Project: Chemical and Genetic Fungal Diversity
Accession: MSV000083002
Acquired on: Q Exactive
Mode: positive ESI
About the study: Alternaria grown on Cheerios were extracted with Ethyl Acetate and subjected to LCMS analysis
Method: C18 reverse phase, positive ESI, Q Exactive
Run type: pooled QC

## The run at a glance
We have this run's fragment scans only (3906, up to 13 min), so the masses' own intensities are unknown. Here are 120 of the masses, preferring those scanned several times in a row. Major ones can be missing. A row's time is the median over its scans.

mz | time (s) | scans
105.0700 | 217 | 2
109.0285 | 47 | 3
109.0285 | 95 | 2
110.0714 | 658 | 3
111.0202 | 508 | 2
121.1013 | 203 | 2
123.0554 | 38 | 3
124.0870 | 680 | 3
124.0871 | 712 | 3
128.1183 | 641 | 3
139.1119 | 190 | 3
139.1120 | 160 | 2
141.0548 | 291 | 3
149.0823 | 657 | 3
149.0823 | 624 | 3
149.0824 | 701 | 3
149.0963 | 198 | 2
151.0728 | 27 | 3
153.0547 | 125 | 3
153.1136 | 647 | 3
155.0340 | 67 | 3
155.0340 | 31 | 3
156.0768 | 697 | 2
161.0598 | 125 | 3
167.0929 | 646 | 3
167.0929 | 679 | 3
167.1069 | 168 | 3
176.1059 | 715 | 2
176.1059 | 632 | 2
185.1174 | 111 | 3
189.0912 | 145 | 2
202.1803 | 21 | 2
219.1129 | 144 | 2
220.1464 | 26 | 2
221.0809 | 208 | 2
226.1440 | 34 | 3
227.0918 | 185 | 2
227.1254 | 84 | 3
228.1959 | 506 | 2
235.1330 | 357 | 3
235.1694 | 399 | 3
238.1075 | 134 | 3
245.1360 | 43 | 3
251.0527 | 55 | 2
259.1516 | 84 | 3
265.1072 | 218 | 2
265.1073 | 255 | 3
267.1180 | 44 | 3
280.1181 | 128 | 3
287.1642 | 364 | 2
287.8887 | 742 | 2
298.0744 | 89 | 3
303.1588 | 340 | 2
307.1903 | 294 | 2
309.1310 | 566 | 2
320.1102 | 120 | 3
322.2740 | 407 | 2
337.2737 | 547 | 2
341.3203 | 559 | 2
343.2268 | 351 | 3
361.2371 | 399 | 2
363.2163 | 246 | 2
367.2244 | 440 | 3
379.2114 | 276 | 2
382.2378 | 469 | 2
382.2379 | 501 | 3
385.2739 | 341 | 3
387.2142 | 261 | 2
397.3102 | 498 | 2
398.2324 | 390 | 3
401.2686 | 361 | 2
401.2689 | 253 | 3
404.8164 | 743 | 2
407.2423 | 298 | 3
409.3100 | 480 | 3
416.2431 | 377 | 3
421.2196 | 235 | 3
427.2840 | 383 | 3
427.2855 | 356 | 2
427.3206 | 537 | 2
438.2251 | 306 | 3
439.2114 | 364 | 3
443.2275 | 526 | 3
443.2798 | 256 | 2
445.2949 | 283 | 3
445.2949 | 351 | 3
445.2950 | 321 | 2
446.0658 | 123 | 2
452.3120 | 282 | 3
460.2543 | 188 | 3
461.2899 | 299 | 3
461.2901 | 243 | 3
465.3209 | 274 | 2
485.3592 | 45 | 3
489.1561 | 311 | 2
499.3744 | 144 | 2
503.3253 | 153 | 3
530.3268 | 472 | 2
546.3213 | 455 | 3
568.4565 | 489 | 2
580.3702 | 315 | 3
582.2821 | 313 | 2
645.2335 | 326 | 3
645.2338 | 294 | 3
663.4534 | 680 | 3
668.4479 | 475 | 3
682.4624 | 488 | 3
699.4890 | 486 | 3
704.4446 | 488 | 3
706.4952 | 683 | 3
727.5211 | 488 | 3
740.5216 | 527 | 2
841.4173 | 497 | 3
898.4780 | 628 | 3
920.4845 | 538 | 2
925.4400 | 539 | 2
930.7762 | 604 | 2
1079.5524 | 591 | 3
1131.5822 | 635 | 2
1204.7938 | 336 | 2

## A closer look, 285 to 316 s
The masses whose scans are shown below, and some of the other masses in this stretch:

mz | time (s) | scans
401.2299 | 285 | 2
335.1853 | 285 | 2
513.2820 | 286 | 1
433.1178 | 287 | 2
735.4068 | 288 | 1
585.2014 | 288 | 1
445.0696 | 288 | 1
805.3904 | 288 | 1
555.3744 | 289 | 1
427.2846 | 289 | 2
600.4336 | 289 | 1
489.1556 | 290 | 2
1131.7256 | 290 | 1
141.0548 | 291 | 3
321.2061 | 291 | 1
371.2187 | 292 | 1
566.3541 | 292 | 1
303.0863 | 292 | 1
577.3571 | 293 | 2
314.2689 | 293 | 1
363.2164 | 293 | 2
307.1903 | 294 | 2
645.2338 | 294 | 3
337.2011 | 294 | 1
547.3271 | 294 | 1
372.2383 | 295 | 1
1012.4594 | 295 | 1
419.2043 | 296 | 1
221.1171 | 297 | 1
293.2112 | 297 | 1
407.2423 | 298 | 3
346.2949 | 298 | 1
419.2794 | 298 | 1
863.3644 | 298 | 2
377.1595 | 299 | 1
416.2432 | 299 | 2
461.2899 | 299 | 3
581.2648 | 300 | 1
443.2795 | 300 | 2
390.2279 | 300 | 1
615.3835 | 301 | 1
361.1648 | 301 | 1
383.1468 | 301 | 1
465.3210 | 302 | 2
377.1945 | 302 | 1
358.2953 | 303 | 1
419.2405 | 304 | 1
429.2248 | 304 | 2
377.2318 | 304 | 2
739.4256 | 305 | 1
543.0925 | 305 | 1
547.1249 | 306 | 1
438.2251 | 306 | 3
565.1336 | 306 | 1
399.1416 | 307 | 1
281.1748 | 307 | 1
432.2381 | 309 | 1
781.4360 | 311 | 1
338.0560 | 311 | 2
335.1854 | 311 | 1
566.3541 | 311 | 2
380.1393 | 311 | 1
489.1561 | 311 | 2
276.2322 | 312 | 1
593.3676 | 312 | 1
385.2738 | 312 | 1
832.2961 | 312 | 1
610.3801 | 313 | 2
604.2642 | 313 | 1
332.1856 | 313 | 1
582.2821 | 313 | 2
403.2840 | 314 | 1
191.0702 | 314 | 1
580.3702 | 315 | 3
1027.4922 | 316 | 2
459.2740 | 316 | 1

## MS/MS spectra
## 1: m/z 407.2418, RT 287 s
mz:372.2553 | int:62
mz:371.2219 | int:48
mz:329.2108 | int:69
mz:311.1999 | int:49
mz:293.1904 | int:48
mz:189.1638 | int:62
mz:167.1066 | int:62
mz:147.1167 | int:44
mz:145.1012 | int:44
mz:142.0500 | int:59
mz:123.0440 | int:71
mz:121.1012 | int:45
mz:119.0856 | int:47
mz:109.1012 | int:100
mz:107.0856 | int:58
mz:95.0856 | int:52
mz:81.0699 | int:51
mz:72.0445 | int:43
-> Likely formula C23H34O6 ([M+H]+, ion C23H35O6+). A better scan would help confirm this. Estimated probability 0.83.
Peak assignments: 81.0699 C6H9+ | 95.0856 C7H11+ | 107.0856 C8H11+ | 109.1012 C8H13+ | 119.0856 C9H11+ | 121.1012 C9H13+ | 123.0440 C7H7O2+ | 145.1012 C11H13+ | 147.1167 C11H15+ | 167.1066 C10H15O2+ | 189.1638 C14H21+ | 293.1904 C21H25O+ | 311.1999 C21H27O2+ | 329.2108 C21H29O3+ (C2H6O3 lost) | 371.2219 C23H31O4+ (2 H2O lost)

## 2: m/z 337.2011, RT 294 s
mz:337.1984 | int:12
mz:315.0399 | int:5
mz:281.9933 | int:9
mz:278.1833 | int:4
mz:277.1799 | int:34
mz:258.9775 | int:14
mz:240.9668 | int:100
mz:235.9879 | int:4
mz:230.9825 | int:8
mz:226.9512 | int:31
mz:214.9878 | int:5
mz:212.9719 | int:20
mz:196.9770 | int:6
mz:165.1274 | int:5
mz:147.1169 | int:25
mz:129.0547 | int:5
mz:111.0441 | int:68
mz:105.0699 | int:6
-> Neutral losses: C2H4O2 to 277.1799. Fragments with one fitting formula: 165.1274 C11H17O+, 147.1169 C11H15+, 111.0441 C6H7O2+, 105.0699 C8H9+. Formula: undetermined. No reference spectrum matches.

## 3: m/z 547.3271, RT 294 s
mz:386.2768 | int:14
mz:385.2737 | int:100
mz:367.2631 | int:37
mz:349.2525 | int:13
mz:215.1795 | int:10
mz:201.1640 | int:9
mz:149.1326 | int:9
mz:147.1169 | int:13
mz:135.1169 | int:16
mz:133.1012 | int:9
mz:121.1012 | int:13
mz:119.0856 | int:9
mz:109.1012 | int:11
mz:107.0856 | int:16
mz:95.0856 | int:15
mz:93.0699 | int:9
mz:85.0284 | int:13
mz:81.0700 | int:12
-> Likely formula C31H46O8 ([M+H]+, ion C31H47O8+). Estimated probability 0.85.
Peak assignments: 81.0700 C6H9+ | 85.0284 C4H5O2+ | 93.0699 C7H9+ | 95.0856 C7H11+ | 107.0856 C8H11+ | 109.1012 C8H13+ | 119.0856 C9H11+ | 121.1012 C9H13+ | 133.1012 C10H13+ | 135.1169 C10H15+ | 147.1169 C11H15+ | 149.1326 C11H17+ | 201.1640 C15H21+ | 215.1795 C16H23+ | 349.2525 C25H33O+ | 367.2631 C25H35O2+ | 385.2737 C25H37O3+

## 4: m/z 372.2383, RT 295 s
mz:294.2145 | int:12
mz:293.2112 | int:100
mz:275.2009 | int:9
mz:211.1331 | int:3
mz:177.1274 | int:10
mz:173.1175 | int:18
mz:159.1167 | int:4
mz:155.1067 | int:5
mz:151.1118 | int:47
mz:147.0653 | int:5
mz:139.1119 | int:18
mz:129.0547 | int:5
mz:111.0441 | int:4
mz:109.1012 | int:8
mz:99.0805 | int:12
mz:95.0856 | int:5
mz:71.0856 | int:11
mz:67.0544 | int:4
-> Tentative composition C19H34NO6+. This ion alone may not settle the call. Estimated probability 0.90.
Peak assignments: 71.0856 C5H11+ | 95.0856 C7H11+ | 99.0805 C6H11O+ | 109.1012 C8H13+ | 129.0547 C6H9O3+ | 139.1119 C9H15O+ | 147.0653 C6H11O4+ | 151.1118 C10H15O+ | 155.1067 C9H15O2+ | 159.1167 C12H15+ | 173.1175 C9H17O3+ | 177.1274 C12H17O+ | 275.2009 C18H27O2+ | 293.2112 C18H29O3+ (CH5NO3 lost)

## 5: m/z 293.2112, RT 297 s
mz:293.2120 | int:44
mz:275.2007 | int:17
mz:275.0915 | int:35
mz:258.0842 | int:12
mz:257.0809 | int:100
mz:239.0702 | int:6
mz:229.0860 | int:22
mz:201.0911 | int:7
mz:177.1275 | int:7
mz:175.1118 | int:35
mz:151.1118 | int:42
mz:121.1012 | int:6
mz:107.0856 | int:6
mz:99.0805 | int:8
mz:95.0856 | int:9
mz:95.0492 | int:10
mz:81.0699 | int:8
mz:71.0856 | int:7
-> The ion is C18H29O3+.

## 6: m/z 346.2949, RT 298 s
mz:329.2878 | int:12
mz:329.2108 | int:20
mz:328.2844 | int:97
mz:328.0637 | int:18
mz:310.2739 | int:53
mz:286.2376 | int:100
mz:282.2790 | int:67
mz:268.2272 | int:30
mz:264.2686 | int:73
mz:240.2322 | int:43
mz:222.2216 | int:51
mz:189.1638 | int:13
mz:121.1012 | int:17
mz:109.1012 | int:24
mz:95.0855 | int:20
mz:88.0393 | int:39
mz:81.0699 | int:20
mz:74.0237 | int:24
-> Likely formula C19H39NO4 ([M+H]+, ion C19H40NO4+). Estimated probability 0.86.
Peak assignments: 74.0237 C2H4NO2+ | 81.0699 C6H9+ | 88.0393 C3H6NO2+ | 95.0855 C7H11+ | 109.1012 C8H13+ | 121.1012 C9H13+ | 189.1638 C14H21+ | 240.2322 C15H30NO+ | 264.2686 C18H34N+ | 268.2272 C16H30NO2+ | 282.2790 C18H36NO+ (CH2O2 + H2O lost) | 286.2376 C16H32NO3+ (C3H8O lost) | 310.2739 C19H36NO2+ (2 H2O lost) | 328.2844 C19H38NO3+ (H2O lost)

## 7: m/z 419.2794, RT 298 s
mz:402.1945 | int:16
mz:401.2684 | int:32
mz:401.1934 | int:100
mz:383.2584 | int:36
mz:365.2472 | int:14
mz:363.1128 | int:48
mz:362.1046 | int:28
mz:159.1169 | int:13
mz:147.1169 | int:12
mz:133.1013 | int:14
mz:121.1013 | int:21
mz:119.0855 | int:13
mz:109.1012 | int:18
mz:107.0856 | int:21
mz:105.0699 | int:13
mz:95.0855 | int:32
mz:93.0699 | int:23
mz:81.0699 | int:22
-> Likely formula C25H38O5 ([M+H]+, ion C25H39O5+). Estimated probability 0.83.
Peak assignments: 81.0699 C6H9+ | 93.0699 C7H9+ | 95.0855 C7H11+ | 105.0699 C8H9+ | 107.0856 C8H11+ | 109.1012 C8H13+ | 119.0855 C9H11+ | 121.1013 C9H13+ | 133.1013 C10H13+ | 147.1169 C11H15+ | 159.1169 C12H15+ | 365.2472 C25H33O2+ (3 H2O lost) | 383.2584 C25H35O3+ (2 H2O lost) | 401.2684 C25H37O4+ (H2O lost)

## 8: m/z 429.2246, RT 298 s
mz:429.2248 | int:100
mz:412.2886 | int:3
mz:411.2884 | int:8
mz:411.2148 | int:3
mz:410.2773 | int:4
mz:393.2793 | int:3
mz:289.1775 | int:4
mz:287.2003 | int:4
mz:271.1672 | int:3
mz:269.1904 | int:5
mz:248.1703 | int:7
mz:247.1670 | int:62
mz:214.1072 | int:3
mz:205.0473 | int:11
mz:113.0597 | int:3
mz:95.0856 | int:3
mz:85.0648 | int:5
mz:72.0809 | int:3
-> Tentative composition C23H34NaO6+. Estimated probability 0.71.
Peak assignments: 85.0648 C5H9O+ | 95.0856 C7H11+ | 113.0597 C6H9O2+ | 205.0473 C9H10NaO4+ | 247.1670 C14H24NaO2+ | 269.1904 C19H25O+ | 271.1672 C16H24NaO2+ | 287.2003 C19H27O2+ | 289.1775 C16H26NaO3+ | 411.2148 C23H32NaO5+ (H2O lost) | 429.2248 precursor

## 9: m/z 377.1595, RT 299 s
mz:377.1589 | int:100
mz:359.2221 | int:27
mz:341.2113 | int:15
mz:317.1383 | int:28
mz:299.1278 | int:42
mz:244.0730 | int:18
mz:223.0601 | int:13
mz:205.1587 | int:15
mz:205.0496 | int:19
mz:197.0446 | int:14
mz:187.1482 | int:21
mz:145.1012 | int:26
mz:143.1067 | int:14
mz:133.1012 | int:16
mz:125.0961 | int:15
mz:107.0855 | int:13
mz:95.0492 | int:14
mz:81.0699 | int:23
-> Tentative composition C20H25O7+. Estimated probability 0.77.
Peak assignments: 81.0699 C6H9+ | 95.0492 C6H7O+ | 107.0855 C8H11+ | 125.0961 C8H13O+ | 133.1012 C10H13+ | 143.1067 C8H15O2+ | 145.1012 C11H13+ | 187.1482 C14H19+ | 197.0446 C9H9O5+ | 205.0496 C11H9O4+ | 205.1587 C14H21O+ | 223.0601 C11H11O5+ | 244.0730 C14H12O4+• | 299.1278 C18H19O4+ (C2H6O3 lost) | 317.1383 C18H21O5+ (C2H4O2 lost) | 377.1589 precursor

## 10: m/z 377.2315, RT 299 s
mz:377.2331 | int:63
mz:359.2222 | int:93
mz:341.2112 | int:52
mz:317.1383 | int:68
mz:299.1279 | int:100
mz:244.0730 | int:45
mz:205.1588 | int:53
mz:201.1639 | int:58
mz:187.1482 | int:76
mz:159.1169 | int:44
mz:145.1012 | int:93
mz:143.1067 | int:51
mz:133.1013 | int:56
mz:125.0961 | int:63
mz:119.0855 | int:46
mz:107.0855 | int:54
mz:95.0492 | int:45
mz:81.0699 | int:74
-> Likely formula C22H32O5 ([M+H]+, ion C22H33O5+). Estimated probability 0.79.
Peak assignments: 81.0699 C6H9+ | 95.0492 C6H7O+ | 107.0855 C8H11+ | 119.0855 C9H11+ | 125.0961 C8H13O+ | 133.1013 C10H13+ | 143.1067 C8H15O2+ | 145.1012 C11H13+ | 159.1169 C12H15+ | 187.1482 C14H19+ | 201.1639 C15H21+ | 205.1588 C14H21O+ | 341.2112 C22H29O3+ (2 H2O lost) | 359.2222 C22H31O4+ (H2O lost) | 377.2331 precursor

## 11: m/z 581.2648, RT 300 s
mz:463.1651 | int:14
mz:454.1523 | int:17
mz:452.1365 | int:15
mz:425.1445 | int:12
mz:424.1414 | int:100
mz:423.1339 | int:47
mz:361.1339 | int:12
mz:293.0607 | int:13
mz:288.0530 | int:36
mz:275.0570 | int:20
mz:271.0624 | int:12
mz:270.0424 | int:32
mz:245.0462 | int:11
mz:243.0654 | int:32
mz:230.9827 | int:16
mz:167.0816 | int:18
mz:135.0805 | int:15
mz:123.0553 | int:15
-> Fragments with one fitting formula: 167.0816 C8H11N2O2+, 135.0805 C9H11O+, 123.0553 C6H7N2O+. Ranked ion formulas (unconfirmed): C27H43N4O6P2+ 0.32. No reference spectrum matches.

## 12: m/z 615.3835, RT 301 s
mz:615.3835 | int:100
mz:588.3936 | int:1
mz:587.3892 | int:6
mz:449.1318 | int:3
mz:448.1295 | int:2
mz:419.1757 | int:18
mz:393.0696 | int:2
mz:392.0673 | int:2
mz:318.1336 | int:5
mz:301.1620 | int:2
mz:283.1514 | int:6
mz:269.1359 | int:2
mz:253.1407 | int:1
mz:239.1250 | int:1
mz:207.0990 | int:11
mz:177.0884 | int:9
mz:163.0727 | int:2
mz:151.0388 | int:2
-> Likely formula C30H52N6O6 ([M+Na]+, ion C30H52N6NaO6+). This ion alone may not settle the call. Estimated probability 0.87.
Peak assignments: 151.0388 C8H7O3+ | 587.3892 C29H52N6NaO5+ (CO lost) | 615.3835 precursor

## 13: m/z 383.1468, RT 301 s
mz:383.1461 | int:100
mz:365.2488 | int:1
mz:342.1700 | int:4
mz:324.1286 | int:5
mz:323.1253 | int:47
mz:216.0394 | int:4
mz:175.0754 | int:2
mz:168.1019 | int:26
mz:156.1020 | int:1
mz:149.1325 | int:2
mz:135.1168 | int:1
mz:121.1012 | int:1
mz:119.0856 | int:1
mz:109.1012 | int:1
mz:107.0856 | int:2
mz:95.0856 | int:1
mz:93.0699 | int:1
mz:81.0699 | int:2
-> Likely formula C20H24O6 ([M+Na]+, ion C20H24NaO6+). Estimated probability 0.89.
Peak assignments: 323.1253 C18H20NaO4+ (C2H4O2 lost) | 383.1461 precursor

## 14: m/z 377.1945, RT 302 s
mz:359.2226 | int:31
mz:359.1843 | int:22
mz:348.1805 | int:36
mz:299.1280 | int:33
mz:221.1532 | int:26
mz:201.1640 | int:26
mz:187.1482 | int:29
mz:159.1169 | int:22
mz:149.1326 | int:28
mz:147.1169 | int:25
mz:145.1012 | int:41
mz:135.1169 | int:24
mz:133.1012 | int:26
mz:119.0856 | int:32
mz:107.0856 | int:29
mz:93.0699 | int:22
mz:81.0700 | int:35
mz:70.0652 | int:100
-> Neutral losses: H2O to 359.1843. Fragments with one fitting formula: 159.1169 C12H15+, 149.1326 C11H17+, 147.1169 C11H15+, 145.1012 C11H13+, 135.1169 C10H15+, 133.1012 C10H13+, 119.0856 C9H11+, 107.0856 C8H11+, 93.0699 C7H9+, 81.0700 C6H9+, 70.0652 C4H8N+. Commonly read as 70.0652 (proline immonium), though other structures fit. Formula: undetermined. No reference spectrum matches.

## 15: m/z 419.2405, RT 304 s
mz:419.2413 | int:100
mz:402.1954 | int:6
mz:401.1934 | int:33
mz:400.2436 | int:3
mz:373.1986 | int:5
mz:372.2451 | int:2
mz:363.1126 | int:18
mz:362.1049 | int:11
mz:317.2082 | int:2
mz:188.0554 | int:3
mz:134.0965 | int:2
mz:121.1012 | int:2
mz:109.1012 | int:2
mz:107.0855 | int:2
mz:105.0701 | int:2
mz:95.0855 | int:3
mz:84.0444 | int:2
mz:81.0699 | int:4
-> Likely formula C22H36O6 ([M+Na]+, ion C22H36NaO6+).

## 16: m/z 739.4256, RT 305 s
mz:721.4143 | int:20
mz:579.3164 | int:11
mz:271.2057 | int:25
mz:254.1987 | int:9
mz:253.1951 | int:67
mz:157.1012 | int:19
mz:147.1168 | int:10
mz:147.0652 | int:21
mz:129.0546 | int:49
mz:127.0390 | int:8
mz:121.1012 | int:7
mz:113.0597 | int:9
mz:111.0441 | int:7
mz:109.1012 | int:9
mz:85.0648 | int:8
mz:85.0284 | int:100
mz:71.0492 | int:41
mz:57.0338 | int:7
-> Tentatively CC1OC(OC2C(OC3CCC4(C)C(=CCC5C4CCC4(C)C5CC5OC6(CCC(CO)CO6)C(C)C54)C3)OC(CO)C(O)C2O)C(O)C(O)C1O or a related isomer (C39H62O13, [M+H]+). Estimated probability 0.52. Class: Steroids and steroid derivatives.
Peak assignments: 57.0338 C3H5O+ | 71.0492 C4H7O+ | 85.0284 C4H5O2+ | 85.0648 C5H9O+ | 109.1012 C8H13+ | 111.0441 C6H7O2+ | 113.0597 C6H9O2+ | 121.1012 C9H13+ | 127.0390 C6H7O3+ | 129.0546 C6H9O3+ | 147.0652 C6H11O4+ | 147.1168 C11H15+ | 157.1012 C12H13+ | 253.1951 C19H25+ | 271.2057 C19H27O+ | 579.3164 C31H47O10+ | 721.4143 C39H61O12+ (H2O lost)

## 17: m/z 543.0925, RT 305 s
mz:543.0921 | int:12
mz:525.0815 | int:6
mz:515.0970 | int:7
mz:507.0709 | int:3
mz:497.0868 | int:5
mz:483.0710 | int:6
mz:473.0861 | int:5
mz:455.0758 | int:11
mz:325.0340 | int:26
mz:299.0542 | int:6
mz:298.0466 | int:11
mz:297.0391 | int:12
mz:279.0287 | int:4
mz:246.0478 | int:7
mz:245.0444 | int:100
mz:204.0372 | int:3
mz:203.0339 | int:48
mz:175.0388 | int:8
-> Likely formula C29H18O11 ([M+H]+, ion C29H19O11+). Estimated probability 0.89.
Peak assignments: 175.0388 C10H7O3+ | 203.0339 C11H7O4+ | 245.0444 C13H9O5+ | 297.0391 C16H9O6+ | 298.0466 C16H10O6+• | 299.0542 C16H11O6+ | 325.0340 C17H9O7+ | 455.0758 C26H15O8+ (C3H4O3 lost) | 473.0861 C26H17O9+ (C3H2O2 lost) | 483.0710 C27H15O9+ (C2H4O2 lost) | 497.0868 C28H17O9+ (CH2O2 lost) | 515.0970 C28H19O10+ (CO lost) | 525.0815 C29H17O10+ (H2O lost) | 543.0921 precursor

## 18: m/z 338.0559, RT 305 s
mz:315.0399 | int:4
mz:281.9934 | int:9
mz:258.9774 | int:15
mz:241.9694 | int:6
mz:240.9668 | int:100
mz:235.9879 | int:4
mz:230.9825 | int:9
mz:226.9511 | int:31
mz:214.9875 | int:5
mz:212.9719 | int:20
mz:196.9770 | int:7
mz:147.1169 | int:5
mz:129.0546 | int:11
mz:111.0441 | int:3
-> Likely inorganic or metal-containing ion. A better scan would help confirm this. Estimated probability 0.78.

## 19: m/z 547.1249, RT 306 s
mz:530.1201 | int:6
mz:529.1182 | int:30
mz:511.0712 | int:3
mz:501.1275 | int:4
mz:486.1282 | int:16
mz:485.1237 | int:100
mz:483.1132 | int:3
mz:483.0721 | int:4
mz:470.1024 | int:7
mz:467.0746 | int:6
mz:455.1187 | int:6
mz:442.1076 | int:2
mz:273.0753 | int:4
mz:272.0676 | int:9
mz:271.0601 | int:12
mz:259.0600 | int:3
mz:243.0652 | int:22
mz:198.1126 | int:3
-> Likely formula C29H22O11 ([M+H]+, ion C29H23O11+). Estimated probability 0.81.
Peak assignments: 243.0652 C14H11O4+ | 271.0601 C15H11O5+ | 485.1237 C28H21O8+ (CH2O3 lost)

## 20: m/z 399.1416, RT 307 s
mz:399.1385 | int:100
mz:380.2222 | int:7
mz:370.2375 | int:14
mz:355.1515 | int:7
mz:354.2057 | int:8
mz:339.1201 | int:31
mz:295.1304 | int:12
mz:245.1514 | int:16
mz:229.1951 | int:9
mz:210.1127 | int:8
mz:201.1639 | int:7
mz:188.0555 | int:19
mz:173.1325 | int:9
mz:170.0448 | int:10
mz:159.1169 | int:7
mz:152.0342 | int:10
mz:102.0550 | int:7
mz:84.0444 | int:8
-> Neutral losses: CO2 to 355.1515, C2H4O2 to 339.1201. Fragments with one fitting formula: 173.1325 C13H17+, 170.0448 C7H8NO4+, 159.1169 C12H15+, 102.0550 C4H8NO2+, 84.0444 C4H6NO+. Commonly read as 84.0444 (glutamate or glutamine fragment), though other structures fit. Formula: undetermined. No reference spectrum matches.

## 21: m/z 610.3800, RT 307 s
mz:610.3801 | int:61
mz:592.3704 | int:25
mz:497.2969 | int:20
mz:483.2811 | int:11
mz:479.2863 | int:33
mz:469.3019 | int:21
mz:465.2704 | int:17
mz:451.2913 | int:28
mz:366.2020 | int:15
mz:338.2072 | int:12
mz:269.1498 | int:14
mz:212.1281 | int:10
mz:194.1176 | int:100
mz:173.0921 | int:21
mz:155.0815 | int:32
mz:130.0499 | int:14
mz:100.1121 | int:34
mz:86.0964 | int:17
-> Likely Destruxin C, CCC(C)C1NC(=O)C2CCCN2C(=O)C(CC(C)CO)OC(=O)CCNC(=O)C(C)N(C)C(=O)C(C(C)C)N(C)C1=O or a close isomer (C30H51N5O8, [M+H]+). Estimated probability 0.76. Class: Peptidomimetics.
Peak assignments: 86.0964 C5H12N+ | 100.1121 C6H14N+ | 130.0499 C5H8NO3+ | 155.0815 C7H11N2O2+ | 173.0921 C7H13N2O3+ | 194.1176 C11H16NO2+ | 212.1281 C11H18NO3+ | 269.1498 C13H21N2O4+ | 338.2072 C17H28N3O4+ | 366.2020 C18H28N3O5+ | 451.2913 C23H39N4O5+ | 465.2704 C23H37N4O6+ | 469.3019 C23H41N4O6+ | 479.2863 C24H39N4O6+ | 483.2811 C23H39N4O7+ | 497.2969 C24H41N4O7+ | 592.3704 C30H50N5O7+ (H2O lost) | 610.3801 precursor

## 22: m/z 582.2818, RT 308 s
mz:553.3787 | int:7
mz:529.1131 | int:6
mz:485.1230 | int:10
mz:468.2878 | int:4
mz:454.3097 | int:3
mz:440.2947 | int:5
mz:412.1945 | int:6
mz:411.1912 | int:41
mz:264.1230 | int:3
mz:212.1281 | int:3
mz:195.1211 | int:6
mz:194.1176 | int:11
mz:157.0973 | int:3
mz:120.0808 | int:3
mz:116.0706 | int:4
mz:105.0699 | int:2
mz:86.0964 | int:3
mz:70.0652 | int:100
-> Tentative composition C31H40N3O8+. This ion alone may not settle the call. Estimated probability 0.69.
Peak assignments: 70.0652 C4H8N+ | 194.1176 C11H16NO2+ | 411.1912 C23H27N2O5+

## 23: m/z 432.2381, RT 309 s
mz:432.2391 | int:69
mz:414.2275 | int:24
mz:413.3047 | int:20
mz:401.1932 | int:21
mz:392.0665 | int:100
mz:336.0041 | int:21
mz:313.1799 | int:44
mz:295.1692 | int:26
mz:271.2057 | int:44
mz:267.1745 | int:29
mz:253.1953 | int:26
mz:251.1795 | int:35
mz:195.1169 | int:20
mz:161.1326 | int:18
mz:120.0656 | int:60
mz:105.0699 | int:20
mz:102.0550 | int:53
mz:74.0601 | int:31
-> The ion is C24H34NO6+. Estimated probability 0.99.
Peak assignments: 74.0601 C3H8NO+ | 102.0550 C4H8NO2+ | 105.0699 C8H9+ | 120.0656 C4H10NO3+ | 161.1326 C12H17+ | 195.1169 C15H15+ | 251.1795 C19H23+ | 253.1953 C19H25+ | 267.1745 C19H23O+ | 271.2057 C19H27O+ | 295.1692 C20H23O2+ | 313.1799 C20H25O3+ | 414.2275 C24H32NO5+ (H2O lost) | 432.2391 precursor

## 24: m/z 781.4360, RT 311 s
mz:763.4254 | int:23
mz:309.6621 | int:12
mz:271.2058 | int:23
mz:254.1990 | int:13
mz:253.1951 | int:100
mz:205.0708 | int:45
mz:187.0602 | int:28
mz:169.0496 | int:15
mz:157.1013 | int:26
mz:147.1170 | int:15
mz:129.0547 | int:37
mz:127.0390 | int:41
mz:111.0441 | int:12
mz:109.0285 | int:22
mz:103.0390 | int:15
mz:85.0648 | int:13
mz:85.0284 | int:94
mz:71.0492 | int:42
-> Likely formula C41H64O14 ([M+H]+, ion C41H65O14+). Estimated probability 0.81. Class: Steroids and steroid derivatives.
Peak assignments: 71.0492 C4H7O+ | 85.0284 C4H5O2+ | 85.0648 C5H9O+ | 103.0390 C4H7O3+ | 109.0285 C6H5O2+ | 111.0441 C6H7O2+ | 127.0390 C6H7O3+ | 129.0547 C6H9O3+ | 147.1170 C11H15+ | 157.1013 C12H13+ | 169.0496 C8H9O4+ | 187.0602 C8H11O5+ | 205.0708 C8H13O6+ | 253.1951 C19H25+ | 271.2058 C19H27O+ | 763.4254 C41H63O13+ (H2O lost)

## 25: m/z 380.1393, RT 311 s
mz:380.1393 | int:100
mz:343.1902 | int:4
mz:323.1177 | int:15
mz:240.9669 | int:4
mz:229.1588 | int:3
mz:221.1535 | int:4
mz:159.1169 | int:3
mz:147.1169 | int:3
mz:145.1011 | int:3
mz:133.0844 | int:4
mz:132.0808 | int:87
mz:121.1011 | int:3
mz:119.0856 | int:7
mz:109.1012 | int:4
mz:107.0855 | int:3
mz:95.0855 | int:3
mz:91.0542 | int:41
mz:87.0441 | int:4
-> [M+H]+ of C24H17N3O2; best candidate, uncertain: Benzomalvin B, CN1C(=O)c2ccccc2-n2c(nc3ccccc3c2=O)C1=Cc1ccccc1. Estimated probability 0.69. Class: Pyrimidodiazepines.
Peak assignments: 87.0441 C4H7O2+ | 91.0542 C7H7+ | 132.0808 C9H10N+ | 323.1177 C22H15N2O+ (C2H3NO lost) | 380.1393 precursor
Ranked candidates for C24H17N3O2 [M+H]+: Benzomalvin B, CN1C(=O)c2ccccc2-n2c(nc3ccccc3c2=O)C1=Cc1ccccc1 (0.69) | other (0.31)

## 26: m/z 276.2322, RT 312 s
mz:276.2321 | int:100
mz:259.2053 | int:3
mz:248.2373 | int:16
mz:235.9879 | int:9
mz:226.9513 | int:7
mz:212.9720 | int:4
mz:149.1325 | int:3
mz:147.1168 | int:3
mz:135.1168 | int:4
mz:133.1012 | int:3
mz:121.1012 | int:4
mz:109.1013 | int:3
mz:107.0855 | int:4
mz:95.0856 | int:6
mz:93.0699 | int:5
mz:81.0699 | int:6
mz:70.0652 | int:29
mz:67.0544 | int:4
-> Tentative composition C18H30NO+. Estimated probability 0.78.
Peak assignments: 67.0544 C5H7+ | 70.0652 C4H8N+ | 81.0699 C6H9+ | 93.0699 C7H9+ | 95.0856 C7H11+ | 107.0855 C8H11+ | 109.1013 C8H13+ | 121.1012 C9H13+ | 133.1012 C10H13+ | 135.1168 C10H15+ | 147.1168 C11H15+ | 149.1325 C11H17+ | 248.2373 C17H30N+ (CO lost) | 259.2053 C18H27O+ (NH3 lost) | 276.2321 precursor

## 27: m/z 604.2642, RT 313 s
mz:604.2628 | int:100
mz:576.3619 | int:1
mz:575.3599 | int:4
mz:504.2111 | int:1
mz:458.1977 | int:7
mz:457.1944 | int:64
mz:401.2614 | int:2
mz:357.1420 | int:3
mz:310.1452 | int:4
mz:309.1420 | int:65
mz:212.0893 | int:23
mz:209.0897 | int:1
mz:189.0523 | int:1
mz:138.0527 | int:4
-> Likely formula C31H39N3O8 ([M+Na]+, ion C31H39N3NaO8+). Estimated probability 0.78.
Peak assignments: 138.0527 C5H9NNaO2+ | 212.0893 C8H15NNaO4+ | 309.1420 C13H22N2NaO5+ | 357.1420 C17H22N2NaO5+ | 457.1944 C22H30N2NaO7+ | 604.2628 precursor

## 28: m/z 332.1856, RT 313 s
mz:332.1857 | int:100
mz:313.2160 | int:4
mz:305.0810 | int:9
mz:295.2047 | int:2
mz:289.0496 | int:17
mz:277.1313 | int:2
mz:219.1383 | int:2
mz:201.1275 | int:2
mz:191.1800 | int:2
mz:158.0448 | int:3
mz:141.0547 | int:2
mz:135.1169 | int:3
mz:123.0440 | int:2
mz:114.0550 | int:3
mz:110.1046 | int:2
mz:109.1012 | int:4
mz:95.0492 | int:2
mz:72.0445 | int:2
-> Tentative composition C19H26NO4+.

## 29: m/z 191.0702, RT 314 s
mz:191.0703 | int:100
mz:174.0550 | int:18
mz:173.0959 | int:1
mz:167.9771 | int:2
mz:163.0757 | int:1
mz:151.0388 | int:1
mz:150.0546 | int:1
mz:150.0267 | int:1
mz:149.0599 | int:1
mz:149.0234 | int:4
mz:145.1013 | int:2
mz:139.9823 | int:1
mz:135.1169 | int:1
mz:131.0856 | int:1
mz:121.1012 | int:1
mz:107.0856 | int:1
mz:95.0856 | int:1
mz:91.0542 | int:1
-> Probably not a sample metabolite as such: calcium adduct ion, CaC5H15N2O3+. Estimated probability 0.74.

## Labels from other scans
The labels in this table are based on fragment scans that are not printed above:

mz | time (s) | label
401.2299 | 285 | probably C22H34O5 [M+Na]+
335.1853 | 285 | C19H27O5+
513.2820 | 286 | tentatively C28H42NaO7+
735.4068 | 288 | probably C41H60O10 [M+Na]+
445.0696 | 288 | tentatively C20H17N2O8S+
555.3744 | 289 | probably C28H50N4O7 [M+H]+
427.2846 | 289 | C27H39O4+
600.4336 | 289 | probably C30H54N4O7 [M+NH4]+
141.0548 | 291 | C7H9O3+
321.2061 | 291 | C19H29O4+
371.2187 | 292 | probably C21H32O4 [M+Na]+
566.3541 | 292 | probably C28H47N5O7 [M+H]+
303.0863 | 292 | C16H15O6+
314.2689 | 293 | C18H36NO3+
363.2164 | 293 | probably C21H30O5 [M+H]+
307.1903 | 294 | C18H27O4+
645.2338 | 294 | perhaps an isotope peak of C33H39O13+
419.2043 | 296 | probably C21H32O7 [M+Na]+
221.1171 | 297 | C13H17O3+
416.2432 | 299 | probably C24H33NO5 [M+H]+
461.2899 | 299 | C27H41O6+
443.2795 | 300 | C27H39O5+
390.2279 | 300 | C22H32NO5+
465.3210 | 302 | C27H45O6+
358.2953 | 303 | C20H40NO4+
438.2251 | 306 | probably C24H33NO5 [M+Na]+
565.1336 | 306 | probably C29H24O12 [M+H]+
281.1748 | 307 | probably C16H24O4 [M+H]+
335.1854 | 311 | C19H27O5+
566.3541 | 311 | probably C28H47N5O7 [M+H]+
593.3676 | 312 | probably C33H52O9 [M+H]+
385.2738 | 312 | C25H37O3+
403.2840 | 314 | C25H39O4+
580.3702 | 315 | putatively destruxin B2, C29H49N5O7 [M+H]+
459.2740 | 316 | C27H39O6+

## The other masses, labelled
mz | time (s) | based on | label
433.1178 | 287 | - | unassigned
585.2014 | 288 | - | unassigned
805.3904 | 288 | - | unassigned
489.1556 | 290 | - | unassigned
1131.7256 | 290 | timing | probably [2M+Na]+ of the molecule that gives 555.3744 (C28H50N4O7)
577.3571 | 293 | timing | probably [M+Na]+ of the molecule that gives 555.3744 (C28H50N4O7)
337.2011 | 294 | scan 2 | unassigned
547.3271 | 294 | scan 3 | probably C31H46O8 [M+H]+
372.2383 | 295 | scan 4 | tentatively C19H34NO6+
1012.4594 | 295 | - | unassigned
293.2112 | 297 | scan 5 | probably C18H29O3+
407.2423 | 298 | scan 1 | probably C23H34O6 [M+H]+
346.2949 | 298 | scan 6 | probably C19H39NO4 [M+H]+
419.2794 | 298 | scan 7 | probably C25H38O5 [M+H]+
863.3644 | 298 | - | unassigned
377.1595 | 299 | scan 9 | tentatively C20H25O7+
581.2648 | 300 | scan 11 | unassigned
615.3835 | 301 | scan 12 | probably C30H52N6O6 [M+Na]+
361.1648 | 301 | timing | probably [M+H]+ of the molecule that gives 383.1468 (C20H24O6)
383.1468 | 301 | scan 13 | probably C20H24O6 [M+Na]+
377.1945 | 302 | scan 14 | unassigned
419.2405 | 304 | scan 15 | probably C22H36O6 [M+Na]+
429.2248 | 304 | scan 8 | tentatively C23H34NaO6+
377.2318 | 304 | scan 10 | probably C22H32O5 [M+H]+
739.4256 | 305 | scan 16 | tentatively CC1OC(OC2C(OC3CCC4(C)C(=CCC5C4CCC4(C)C5CC5OC6(CCC(CO)CO6)C(C)C54)C3)OC(CO)C(O)C2O)C(O)C(O)C1O or an isomer, C39H62O13 [M+H]+
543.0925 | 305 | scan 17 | probably C29H18O11 [M+H]+
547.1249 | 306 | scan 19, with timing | probably [M+H-H2O]+ of the molecule that gives 565.1336 (C29H24O12)
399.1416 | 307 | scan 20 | unassigned
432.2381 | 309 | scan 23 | C24H34NO6+
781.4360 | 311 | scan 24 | probably C41H64O14 [M+H]+
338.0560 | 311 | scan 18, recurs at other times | probably an inorganic or metal-containing ion (perhaps background, or a peak's tail)
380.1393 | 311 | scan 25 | tentatively Benzomalvin B, C24H17N3O2 [M+H]+
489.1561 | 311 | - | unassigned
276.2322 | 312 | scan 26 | tentatively C18H30NO+
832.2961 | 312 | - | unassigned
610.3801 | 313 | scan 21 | likely Destruxin C or an isomer, C30H51N5O8 [M+H]+
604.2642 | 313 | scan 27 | probably C31H39N3O8 [M+Na]+
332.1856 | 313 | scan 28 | tentatively C19H26NO4+
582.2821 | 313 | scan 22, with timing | probably [M+H]+ of the molecule that gives 604.2642 (C31H39N3O8)
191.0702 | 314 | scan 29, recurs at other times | probably a calcium adduct ion (perhaps background, or a peak's tail)
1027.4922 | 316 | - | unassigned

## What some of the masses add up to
- At 289 s, 3 masses probably come from one molecule, C28H50N4O7: 555.3744 [M+H]+, 577.3571 [M+Na]+ and 1131.7256 [2M+Na]+.
- At 301 s, 2 masses probably come from one molecule, C20H24O6: 383.1468 [M+Na]+ and 361.1648 [M+H]+.
- At 306 s, 2 masses probably come from one molecule, C29H24O12: 565.1336 [M+H]+ and 547.1249 [M+H-H2O]+.
- At 313 s, 2 masses probably come from one molecule, C31H39N3O8: 604.2642 [M+Na]+ and 582.2821 [M+H]+.